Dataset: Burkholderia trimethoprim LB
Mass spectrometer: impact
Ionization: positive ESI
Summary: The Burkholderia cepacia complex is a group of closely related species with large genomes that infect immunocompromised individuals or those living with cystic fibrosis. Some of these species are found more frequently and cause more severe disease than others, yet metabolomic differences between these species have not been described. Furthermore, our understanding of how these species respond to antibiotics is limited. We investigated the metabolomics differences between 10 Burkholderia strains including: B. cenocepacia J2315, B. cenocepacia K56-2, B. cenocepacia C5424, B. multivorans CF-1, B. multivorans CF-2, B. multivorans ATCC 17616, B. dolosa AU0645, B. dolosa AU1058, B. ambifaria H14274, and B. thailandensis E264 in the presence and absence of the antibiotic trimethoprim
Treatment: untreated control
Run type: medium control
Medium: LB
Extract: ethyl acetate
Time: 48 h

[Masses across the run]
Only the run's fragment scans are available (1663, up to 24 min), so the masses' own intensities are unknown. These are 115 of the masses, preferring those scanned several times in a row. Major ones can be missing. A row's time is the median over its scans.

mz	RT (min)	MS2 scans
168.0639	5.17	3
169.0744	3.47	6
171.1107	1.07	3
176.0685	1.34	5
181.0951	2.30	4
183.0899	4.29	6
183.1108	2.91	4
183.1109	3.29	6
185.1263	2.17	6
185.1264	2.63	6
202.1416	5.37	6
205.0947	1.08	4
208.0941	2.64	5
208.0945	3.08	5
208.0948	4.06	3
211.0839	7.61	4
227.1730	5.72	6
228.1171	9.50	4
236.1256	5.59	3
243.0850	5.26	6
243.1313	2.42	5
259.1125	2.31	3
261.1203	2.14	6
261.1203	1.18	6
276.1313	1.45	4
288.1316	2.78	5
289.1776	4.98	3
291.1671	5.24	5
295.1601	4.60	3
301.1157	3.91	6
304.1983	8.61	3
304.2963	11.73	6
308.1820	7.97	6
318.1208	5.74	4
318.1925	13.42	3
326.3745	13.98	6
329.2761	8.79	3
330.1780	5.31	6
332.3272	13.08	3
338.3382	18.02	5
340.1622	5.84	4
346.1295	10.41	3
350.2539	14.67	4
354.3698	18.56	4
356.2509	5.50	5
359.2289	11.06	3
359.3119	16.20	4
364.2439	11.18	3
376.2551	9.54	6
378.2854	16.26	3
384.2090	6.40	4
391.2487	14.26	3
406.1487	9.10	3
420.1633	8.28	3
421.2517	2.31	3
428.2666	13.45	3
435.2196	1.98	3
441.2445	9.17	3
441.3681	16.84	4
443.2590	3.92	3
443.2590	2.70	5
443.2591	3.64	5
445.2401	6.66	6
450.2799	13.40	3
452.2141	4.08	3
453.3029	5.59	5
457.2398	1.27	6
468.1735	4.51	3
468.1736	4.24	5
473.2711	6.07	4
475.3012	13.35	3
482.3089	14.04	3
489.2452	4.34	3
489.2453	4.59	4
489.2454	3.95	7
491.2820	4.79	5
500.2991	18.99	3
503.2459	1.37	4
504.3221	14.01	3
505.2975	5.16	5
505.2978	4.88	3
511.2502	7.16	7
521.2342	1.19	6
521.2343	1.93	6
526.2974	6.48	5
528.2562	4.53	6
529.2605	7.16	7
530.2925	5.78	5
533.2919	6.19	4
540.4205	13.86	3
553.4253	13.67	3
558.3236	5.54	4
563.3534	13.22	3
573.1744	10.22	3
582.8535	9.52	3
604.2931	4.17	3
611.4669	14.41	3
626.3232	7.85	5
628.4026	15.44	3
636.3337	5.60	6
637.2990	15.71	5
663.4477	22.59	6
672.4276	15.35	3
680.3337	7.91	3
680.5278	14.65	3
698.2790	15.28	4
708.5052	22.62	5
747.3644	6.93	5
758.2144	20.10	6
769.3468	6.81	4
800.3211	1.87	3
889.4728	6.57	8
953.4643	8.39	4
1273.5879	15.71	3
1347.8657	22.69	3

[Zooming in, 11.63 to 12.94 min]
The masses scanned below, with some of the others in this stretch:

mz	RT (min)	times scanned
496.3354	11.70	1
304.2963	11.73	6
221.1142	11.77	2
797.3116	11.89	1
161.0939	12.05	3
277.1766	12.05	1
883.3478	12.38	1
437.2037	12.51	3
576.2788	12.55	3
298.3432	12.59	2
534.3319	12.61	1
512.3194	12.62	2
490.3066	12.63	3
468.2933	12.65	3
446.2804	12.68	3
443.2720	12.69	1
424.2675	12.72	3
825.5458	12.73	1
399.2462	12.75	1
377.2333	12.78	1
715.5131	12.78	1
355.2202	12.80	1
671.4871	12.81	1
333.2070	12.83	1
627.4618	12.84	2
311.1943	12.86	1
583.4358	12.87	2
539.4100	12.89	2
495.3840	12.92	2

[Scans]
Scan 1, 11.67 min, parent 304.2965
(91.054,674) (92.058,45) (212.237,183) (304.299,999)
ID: Benzododecinium, CCCCCCCCCCCC[N+](C)(C)Cc1ccccc1 or a close isomer (C21H38N, [M]+). (p = 0.97). Likely class: Benzene and substituted derivatives.
Peak assignments: m/z 91.054 C7H7+; m/z 212.237 C14H30N+ (loss of C7H8); m/z 304.299 precursor

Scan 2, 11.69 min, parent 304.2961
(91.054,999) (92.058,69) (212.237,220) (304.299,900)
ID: Benzododecinium, CCCCCCCCCCCC[N+](C)(C)Cc1ccccc1 or a close isomer (C21H38N, [M]+). (p = 0.96). Likely class: Benzene and substituted derivatives.
Peak assignments: m/z 91.054 C7H7+; m/z 212.237 C14H30N+ (loss of C7H8); m/z 304.299 precursor

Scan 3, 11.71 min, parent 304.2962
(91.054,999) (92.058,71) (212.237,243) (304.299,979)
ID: Benzododecinium, CCCCCCCCCCCC[N+](C)(C)Cc1ccccc1 or a close isomer (C21H38N, [M]+). (p = 0.97). Likely class: Benzene and substituted derivatives.
Peak assignments: m/z 91.054 C7H7+; m/z 212.237 C14H30N+ (loss of C7H8); m/z 304.299 precursor

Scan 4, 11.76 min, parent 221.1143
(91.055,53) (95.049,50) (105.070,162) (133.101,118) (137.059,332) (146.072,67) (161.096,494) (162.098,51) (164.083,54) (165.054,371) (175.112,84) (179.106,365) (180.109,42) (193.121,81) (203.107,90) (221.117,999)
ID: Likely formula C13H16O3 ([M+H]+, ion C13H17O3+). (p = 0.80).
Peak assignments: m/z 91.055 C7H7+; m/z 95.049 C6H7O+; m/z 105.070 C8H9+; m/z 133.101 C10H13+ (loss of C3H4O3); m/z 137.059 C8H9O2+ (loss of C5H8O); m/z 146.072 C10H10O+•; m/z 161.096 C11H13O+ (loss of C2H4O2); m/z 164.083 C10H12O2+•; m/z 165.054 C9H9O3+ (loss of C4H8); m/z 175.112 C12H15O+ (loss of CH2O2); m/z 179.106 C11H15O2+ (loss of C2H2O); m/z 193.121 C12H17O2+ (loss of CO); m/z 203.107 C13H15O2+ (loss of H2O); m/z 221.117 precursor
Structure candidates for C13H16O3 [M+H]+, most likely first: CC(=O)C=CC12OC1(C)C=CC(=O)C2(C)C (0.29); 7-tert-butyl-1-oxaspiro[4.5]deca-6,9-diene-2,8-dione, CC(C)(C)C1=CC2(C=CC1=O)CCC(=O)O2 (0.05); not listed (0.66)

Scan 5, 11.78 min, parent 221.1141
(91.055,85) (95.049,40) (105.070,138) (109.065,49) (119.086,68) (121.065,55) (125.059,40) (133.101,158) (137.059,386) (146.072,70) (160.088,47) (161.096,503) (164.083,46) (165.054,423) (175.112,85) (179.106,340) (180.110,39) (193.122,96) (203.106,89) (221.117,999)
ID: The ion is C13H17O3+. (p = 1.00).
Peak assignments: m/z 91.055 C7H7+; m/z 95.049 C6H7O+; m/z 105.070 C8H9+; m/z 109.065 C7H9O+; m/z 119.086 C9H11+; m/z 121.065 C8H9O+; m/z 125.059 C7H9O2+ (loss of C6H8O); m/z 133.101 C10H13+ (loss of C3H4O3); m/z 137.059 C8H9O2+ (loss of C5H8O); m/z 146.072 C10H10O+•; m/z 161.096 C11H13O+ (loss of C2H4O2); m/z 165.054 C9H9O3+ (loss of C4H8); m/z 175.112 C12H15O+ (loss of CH2O2); m/z 179.106 C11H15O2+ (loss of C2H2O); m/z 193.122 C12H17O2+ (loss of CO); m/z 203.106 C13H15O2+ (loss of H2O); m/z 221.117 precursor

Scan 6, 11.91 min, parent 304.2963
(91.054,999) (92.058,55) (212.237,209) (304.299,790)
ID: Benzododecinium, CCCCCCCCCCCC[N+](C)(C)Cc1ccccc1 or a close isomer (C21H38N, [M]+). (p = 0.96). Likely class: Benzene and substituted derivatives.
Peak assignments: m/z 91.054 C7H7+; m/z 212.237 C14H30N+ (loss of C7H8); m/z 304.299 precursor

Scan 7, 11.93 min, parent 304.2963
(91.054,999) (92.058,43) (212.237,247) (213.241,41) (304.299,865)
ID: Benzododecinium, CCCCCCCCCCCC[N+](C)(C)Cc1ccccc1 or a close isomer (C21H38N, [M]+). (p = 0.97). Likely class: Benzene and substituted derivatives.
Peak assignments: m/z 91.054 C7H7+; m/z 212.237 C14H30N+ (loss of C7H8); m/z 304.299 precursor

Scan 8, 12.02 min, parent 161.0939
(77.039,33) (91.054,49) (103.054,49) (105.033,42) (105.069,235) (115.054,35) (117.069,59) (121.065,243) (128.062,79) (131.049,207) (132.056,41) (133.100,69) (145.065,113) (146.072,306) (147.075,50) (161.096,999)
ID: The ion is C11H13O+. (p = 1.00).
Peak assignments: m/z 77.039 C6H5+ (loss of C5H8O); m/z 91.054 C7H7+ (loss of C4H6O); m/z 103.054 C8H7+ (loss of C3H6O); m/z 105.033 C7H5O+ (loss of C4H8); m/z 105.069 C8H9+ (loss of C3H4O); m/z 115.054 C9H7+ (loss of C2H6O); m/z 117.069 C9H9+ (loss of C2H4O); m/z 121.065 C8H9O+ (loss of C3H4); m/z 128.062 C10H8+•; m/z 131.049 C9H7O+ (loss of C2H6); m/z 133.100 C10H13+ (loss of CO); m/z 145.065 C10H9O+ (loss of CH4); m/z 146.072 C10H10O+•; m/z 161.096 precursor

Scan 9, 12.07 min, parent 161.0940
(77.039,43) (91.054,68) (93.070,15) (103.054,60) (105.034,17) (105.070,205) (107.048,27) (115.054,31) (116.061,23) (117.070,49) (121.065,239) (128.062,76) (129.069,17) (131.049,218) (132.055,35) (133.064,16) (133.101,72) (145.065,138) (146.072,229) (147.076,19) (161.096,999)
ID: The ion is C11H13O+. (p = 1.00).
Peak assignments: m/z 77.039 C6H5+ (loss of C5H8O); m/z 91.054 C7H7+ (loss of C4H6O); m/z 93.070 C7H9+ (loss of C4H4O); m/z 103.054 C8H7+ (loss of C3H6O); m/z 105.070 C8H9+ (loss of C3H4O); m/z 107.048 C7H7O+ (loss of C4H6); m/z 115.054 C9H7+ (loss of C2H6O); m/z 117.070 C9H9+ (loss of C2H4O); m/z 121.065 C8H9O+ (loss of C3H4); m/z 128.062 C10H8+•; m/z 129.069 C10H9+ (loss of CH4O); m/z 131.049 C9H7O+ (loss of C2H6); m/z 133.064 C9H9O+ (loss of C2H4); m/z 133.101 C10H13+ (loss of CO); m/z 145.065 C10H9O+ (loss of CH4); m/z 146.072 C10H10O+•; m/z 161.096 precursor

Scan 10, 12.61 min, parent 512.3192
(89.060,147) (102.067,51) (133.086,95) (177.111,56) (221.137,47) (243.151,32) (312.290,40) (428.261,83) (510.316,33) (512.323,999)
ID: Small ions: 133.086 C6H13O3+, 89.060 C4H9O2+. Possible markers: 133.086 (polyethylene glycol unit), 89.060 (polyethylene glycol unit). Formula: undetermined. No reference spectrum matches.

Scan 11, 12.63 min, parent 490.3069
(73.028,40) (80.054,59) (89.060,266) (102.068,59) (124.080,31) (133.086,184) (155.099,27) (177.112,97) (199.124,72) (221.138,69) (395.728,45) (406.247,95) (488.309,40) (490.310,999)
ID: Small ions: 133.086 C6H13O3+, 89.060 C4H9O2+, 73.028 C3H5O2+. Possible markers: 133.086 (polyethylene glycol unit), 89.060 (polyethylene glycol unit). Formula candidates: C23H44N3O8+ 0.10. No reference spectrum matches.

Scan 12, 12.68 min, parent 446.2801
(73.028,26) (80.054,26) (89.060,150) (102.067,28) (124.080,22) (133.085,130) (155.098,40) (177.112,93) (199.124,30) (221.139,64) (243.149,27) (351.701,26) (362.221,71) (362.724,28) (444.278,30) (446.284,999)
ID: Small ions: 133.085 C6H13O3+, 89.060 C4H9O2+, 73.028 C3H5O2+. Possible markers: 133.085 (polyethylene glycol unit), 89.060 (polyethylene glycol unit). Formula: undetermined. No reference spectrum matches.

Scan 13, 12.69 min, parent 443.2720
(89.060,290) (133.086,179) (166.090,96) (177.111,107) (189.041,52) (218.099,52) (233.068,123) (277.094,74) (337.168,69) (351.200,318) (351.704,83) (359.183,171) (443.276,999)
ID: Best ion formula, uncertain: C20H44O8P+. (p = 0.52).
Peak assignments: m/z 89.060 C4H9O2+; m/z 133.086 C6H13O3+; m/z 177.111 C8H17O4+; m/z 359.183 C14H32O8P+ (loss of C6H12); m/z 443.276 precursor

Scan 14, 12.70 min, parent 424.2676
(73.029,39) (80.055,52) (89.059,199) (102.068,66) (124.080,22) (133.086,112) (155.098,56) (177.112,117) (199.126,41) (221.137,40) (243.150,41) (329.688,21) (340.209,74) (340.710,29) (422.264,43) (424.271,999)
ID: Small ions: 133.086 C6H13O3+, 89.059 C4H9O2+, 73.029 C3H5O2+. Possible markers: 133.086 (polyethylene glycol unit), 89.059 (polyethylene glycol unit). Formula: undetermined. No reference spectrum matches.

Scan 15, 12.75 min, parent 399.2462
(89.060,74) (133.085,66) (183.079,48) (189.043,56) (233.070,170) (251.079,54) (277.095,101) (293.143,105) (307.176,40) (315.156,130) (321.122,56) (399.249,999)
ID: Best ion formula, uncertain: C18H40O7P+.

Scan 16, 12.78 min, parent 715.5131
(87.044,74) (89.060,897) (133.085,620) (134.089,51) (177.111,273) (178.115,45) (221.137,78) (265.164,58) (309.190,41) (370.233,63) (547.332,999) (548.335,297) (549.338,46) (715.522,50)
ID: Likely formula C36H74O13 ([M+H]+, ion C36H75O13+). (p = 0.83). Likely class: Organooxygen compounds.
Peak assignments: m/z 87.044 C4H7O2+; m/z 89.060 C4H9O2+; m/z 133.085 C6H13O3+; m/z 177.111 C8H17O4+; m/z 221.137 C10H21O5+; m/z 265.164 C12H25O6+; m/z 309.190 C14H29O7+; m/z 547.332 C24H51O13+; m/z 715.522 precursor

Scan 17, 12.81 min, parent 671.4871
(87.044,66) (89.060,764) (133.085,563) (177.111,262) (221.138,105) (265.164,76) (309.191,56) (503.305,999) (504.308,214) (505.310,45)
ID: Tentatively CCCCCCCCCCCCOCCOCCOCCOCCOCCOCCOCCOCCOCCOCCOCCO or a related isomer (C34H70O12, [M+H]+). (p = 0.50). Likely class: Organooxygen compounds.
Peak assignments: m/z 87.044 C4H7O2+; m/z 89.060 C4H9O2+; m/z 133.085 C6H13O3+; m/z 177.111 C8H17O4+; m/z 221.138 C10H21O5+; m/z 265.164 C12H25O6+; m/z 309.191 C14H29O7+; m/z 503.305 C22H47O12+
Structure candidates for C34H70O12 [M+H]+, most likely first: CCCCCCCCCCCCOCCOCCOCCOCCOCCOCCOCCOCCOCCOCCOCCO (0.21); not listed (0.79)

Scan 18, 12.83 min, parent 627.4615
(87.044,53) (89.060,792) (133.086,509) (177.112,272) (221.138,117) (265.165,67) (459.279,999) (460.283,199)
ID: Likely formula C32H66O11 ([M+H]+, ion C32H67O11+). (p = 0.84). Likely class: Organooxygen compounds.
Peak assignments: m/z 87.044 C4H7O2+; m/z 89.060 C4H9O2+; m/z 133.086 C6H13O3+; m/z 177.112 C8H17O4+; m/z 221.138 C10H21O5+; m/z 265.165 C12H25O6+; m/z 459.279 C20H43O11+
Structure candidates for C32H66O11 [M+H]+, most likely first: CCCCCCCCCCCCOCCOCCOCCOCCOCCOCCOCCOCCOCCOCCO (0.46); CC(C)CC(C)CC(CC(C)C)OCCOCCOCCOCCOCCOCCOCCOCCOCCOCCO (0.06); CCCCCCCCCCC(C)OCCOCCOCCOCCOCCOCCOCCOCCOCCOCCO (in silico) (0.03); not listed (0.45)

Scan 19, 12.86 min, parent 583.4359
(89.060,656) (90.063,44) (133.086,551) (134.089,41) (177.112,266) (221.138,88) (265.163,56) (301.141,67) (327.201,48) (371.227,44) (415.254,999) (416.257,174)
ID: Likely formula C30H62O10 ([M+H]+, ion C30H63O10+). (p = 0.98). Likely class: Organooxygen compounds.
Peak assignments: m/z 89.060 C4H9O2+; m/z 133.086 C6H13O3+; m/z 177.112 C8H17O4+; m/z 221.138 C10H21O5+; m/z 265.163 C12H25O6+; m/z 327.201 C14H31O8+; m/z 371.227 C16H35O9+; m/z 415.254 C18H39O10+

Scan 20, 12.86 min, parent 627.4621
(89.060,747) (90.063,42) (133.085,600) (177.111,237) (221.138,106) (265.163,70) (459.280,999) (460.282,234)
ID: Likely formula C32H66O11 ([M+H]+, ion C32H67O11+). (p = 0.84). Likely class: Organooxygen compounds.
Peak assignments: m/z 89.060 C4H9O2+; m/z 133.085 C6H13O3+; m/z 177.111 C8H17O4+; m/z 221.138 C10H21O5+; m/z 459.280 C20H43O11+
Structure candidates for C32H66O11 [M+H]+, most likely first: CCCCCCCCCCCCOCCOCCOCCOCCOCCOCCOCCOCCOCCOCCO (0.46); CC(C)CC(C)CC(CC(C)C)OCCOCCOCCOCCOCCOCCOCCOCCOCCOCCO (0.06); CCCCCCCCCCC(C)OCCOCCOCCOCCOCCOCCOCCOCCOCCOCCO (in silico) (0.03); not listed (0.45)

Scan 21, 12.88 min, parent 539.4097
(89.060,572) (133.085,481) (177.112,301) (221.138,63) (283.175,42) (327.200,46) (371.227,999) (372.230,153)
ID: [M+H]+ of C28H58O9; probably Octaethylene glycol monododecyl ether, CCCCCCCCCCCCOCCOCCOCCOCCOCCOCCOCCOCCO or a near isomer. (p = 0.76). Likely class: Organooxygen compounds.
Peak assignments: m/z 89.060 C4H9O2+; m/z 133.085 C6H13O3+; m/z 177.112 C8H17O4+; m/z 221.138 C10H21O5+; m/z 283.175 C12H27O7+; m/z 327.200 C14H31O8+; m/z 371.227 C16H35O9+

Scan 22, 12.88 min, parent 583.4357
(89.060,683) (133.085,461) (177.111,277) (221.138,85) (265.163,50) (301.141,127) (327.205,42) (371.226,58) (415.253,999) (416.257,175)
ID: Likely formula C30H62O10 ([M+H]+, ion C30H63O10+). (p = 0.98). Likely class: Organooxygen compounds.
Peak assignments: m/z 89.060 C4H9O2+; m/z 133.085 C6H13O3+; m/z 177.111 C8H17O4+; m/z 221.138 C10H21O5+; m/z 265.163 C12H25O6+; m/z 371.226 C16H35O9+; m/z 415.253 C18H39O10+

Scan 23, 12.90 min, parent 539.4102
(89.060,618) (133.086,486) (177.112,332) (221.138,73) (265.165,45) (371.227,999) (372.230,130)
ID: [M+H]+ of C28H58O9; probably Octaethylene glycol monododecyl ether, CCCCCCCCCCCCOCCOCCOCCOCCOCCOCCOCCOCCO or a near isomer. (p = 0.76). Likely class: Organooxygen compounds.
Peak assignments: m/z 89.060 C4H9O2+; m/z 133.086 C6H13O3+; m/z 177.112 C8H17O4+; m/z 221.138 C10H21O5+; m/z 265.165 C12H25O6+; m/z 371.227 C16H35O9+

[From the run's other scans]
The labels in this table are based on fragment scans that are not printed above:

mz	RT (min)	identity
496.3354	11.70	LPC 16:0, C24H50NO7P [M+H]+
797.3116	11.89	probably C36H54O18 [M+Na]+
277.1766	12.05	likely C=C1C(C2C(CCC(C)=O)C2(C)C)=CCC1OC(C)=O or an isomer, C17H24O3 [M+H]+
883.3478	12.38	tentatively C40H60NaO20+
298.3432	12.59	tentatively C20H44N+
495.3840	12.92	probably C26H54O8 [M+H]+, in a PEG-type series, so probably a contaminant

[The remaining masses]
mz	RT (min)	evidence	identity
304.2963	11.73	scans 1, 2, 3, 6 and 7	Benzododecinium or an isomer, C21H38N [M]+, usually a lab contaminant
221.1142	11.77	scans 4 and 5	probably C13H16O3 [M+H]+
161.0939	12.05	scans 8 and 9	C11H13O+
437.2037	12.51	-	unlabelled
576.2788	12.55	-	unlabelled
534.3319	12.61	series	likely a PEG-type polymer or detergent, one of a series with steps of C2H4O
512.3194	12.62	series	likely a PEG-type polymer or detergent, one of a series with steps of C2H4O
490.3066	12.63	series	likely a PEG-type polymer or detergent, one of a series with steps of C2H4O
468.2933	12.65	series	likely a PEG-type polymer or detergent, one of a series with steps of C2H4O
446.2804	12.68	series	likely a PEG-type polymer or detergent, one of a series with steps of C2H4O
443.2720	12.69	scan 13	tentatively C20H44O8P+
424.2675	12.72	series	likely a PEG-type polymer or detergent, one of a series with steps of C2H4O
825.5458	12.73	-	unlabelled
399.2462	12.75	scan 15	tentatively C18H40O7P+, in a PEG-type series, so probably a contaminant
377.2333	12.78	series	likely a PEG-type polymer or detergent, one of a series with steps of C2H4O
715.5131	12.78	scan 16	probably C36H74O13 [M+H]+, in a PEG-type series, so probably a contaminant
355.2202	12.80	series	likely a PEG-type polymer or detergent, one of a series with steps of C2H4O
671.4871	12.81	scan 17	tentatively CCCCCCCCCCCCOCCOCCOCCOCCOCCOCCOCCOCCOCCOCCOCCO or an isomer, C34H70O12 [M+H]+, usually a lab contaminant
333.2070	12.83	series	likely a PEG-type polymer or detergent, one of a series with steps of C2H4O
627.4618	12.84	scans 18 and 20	probably C32H66O11 [M+H]+, in a PEG-type series, so probably a contaminant
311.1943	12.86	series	likely a PEG-type polymer or detergent, one of a series with steps of C2H4O
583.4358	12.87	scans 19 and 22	probably C30H62O10 [M+H]+, in a PEG-type series, so probably a contaminant
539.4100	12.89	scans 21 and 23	likely Octaethylene glycol monododecyl ether or an isomer, C28H58O9 [M+H]+, usually a lab contaminant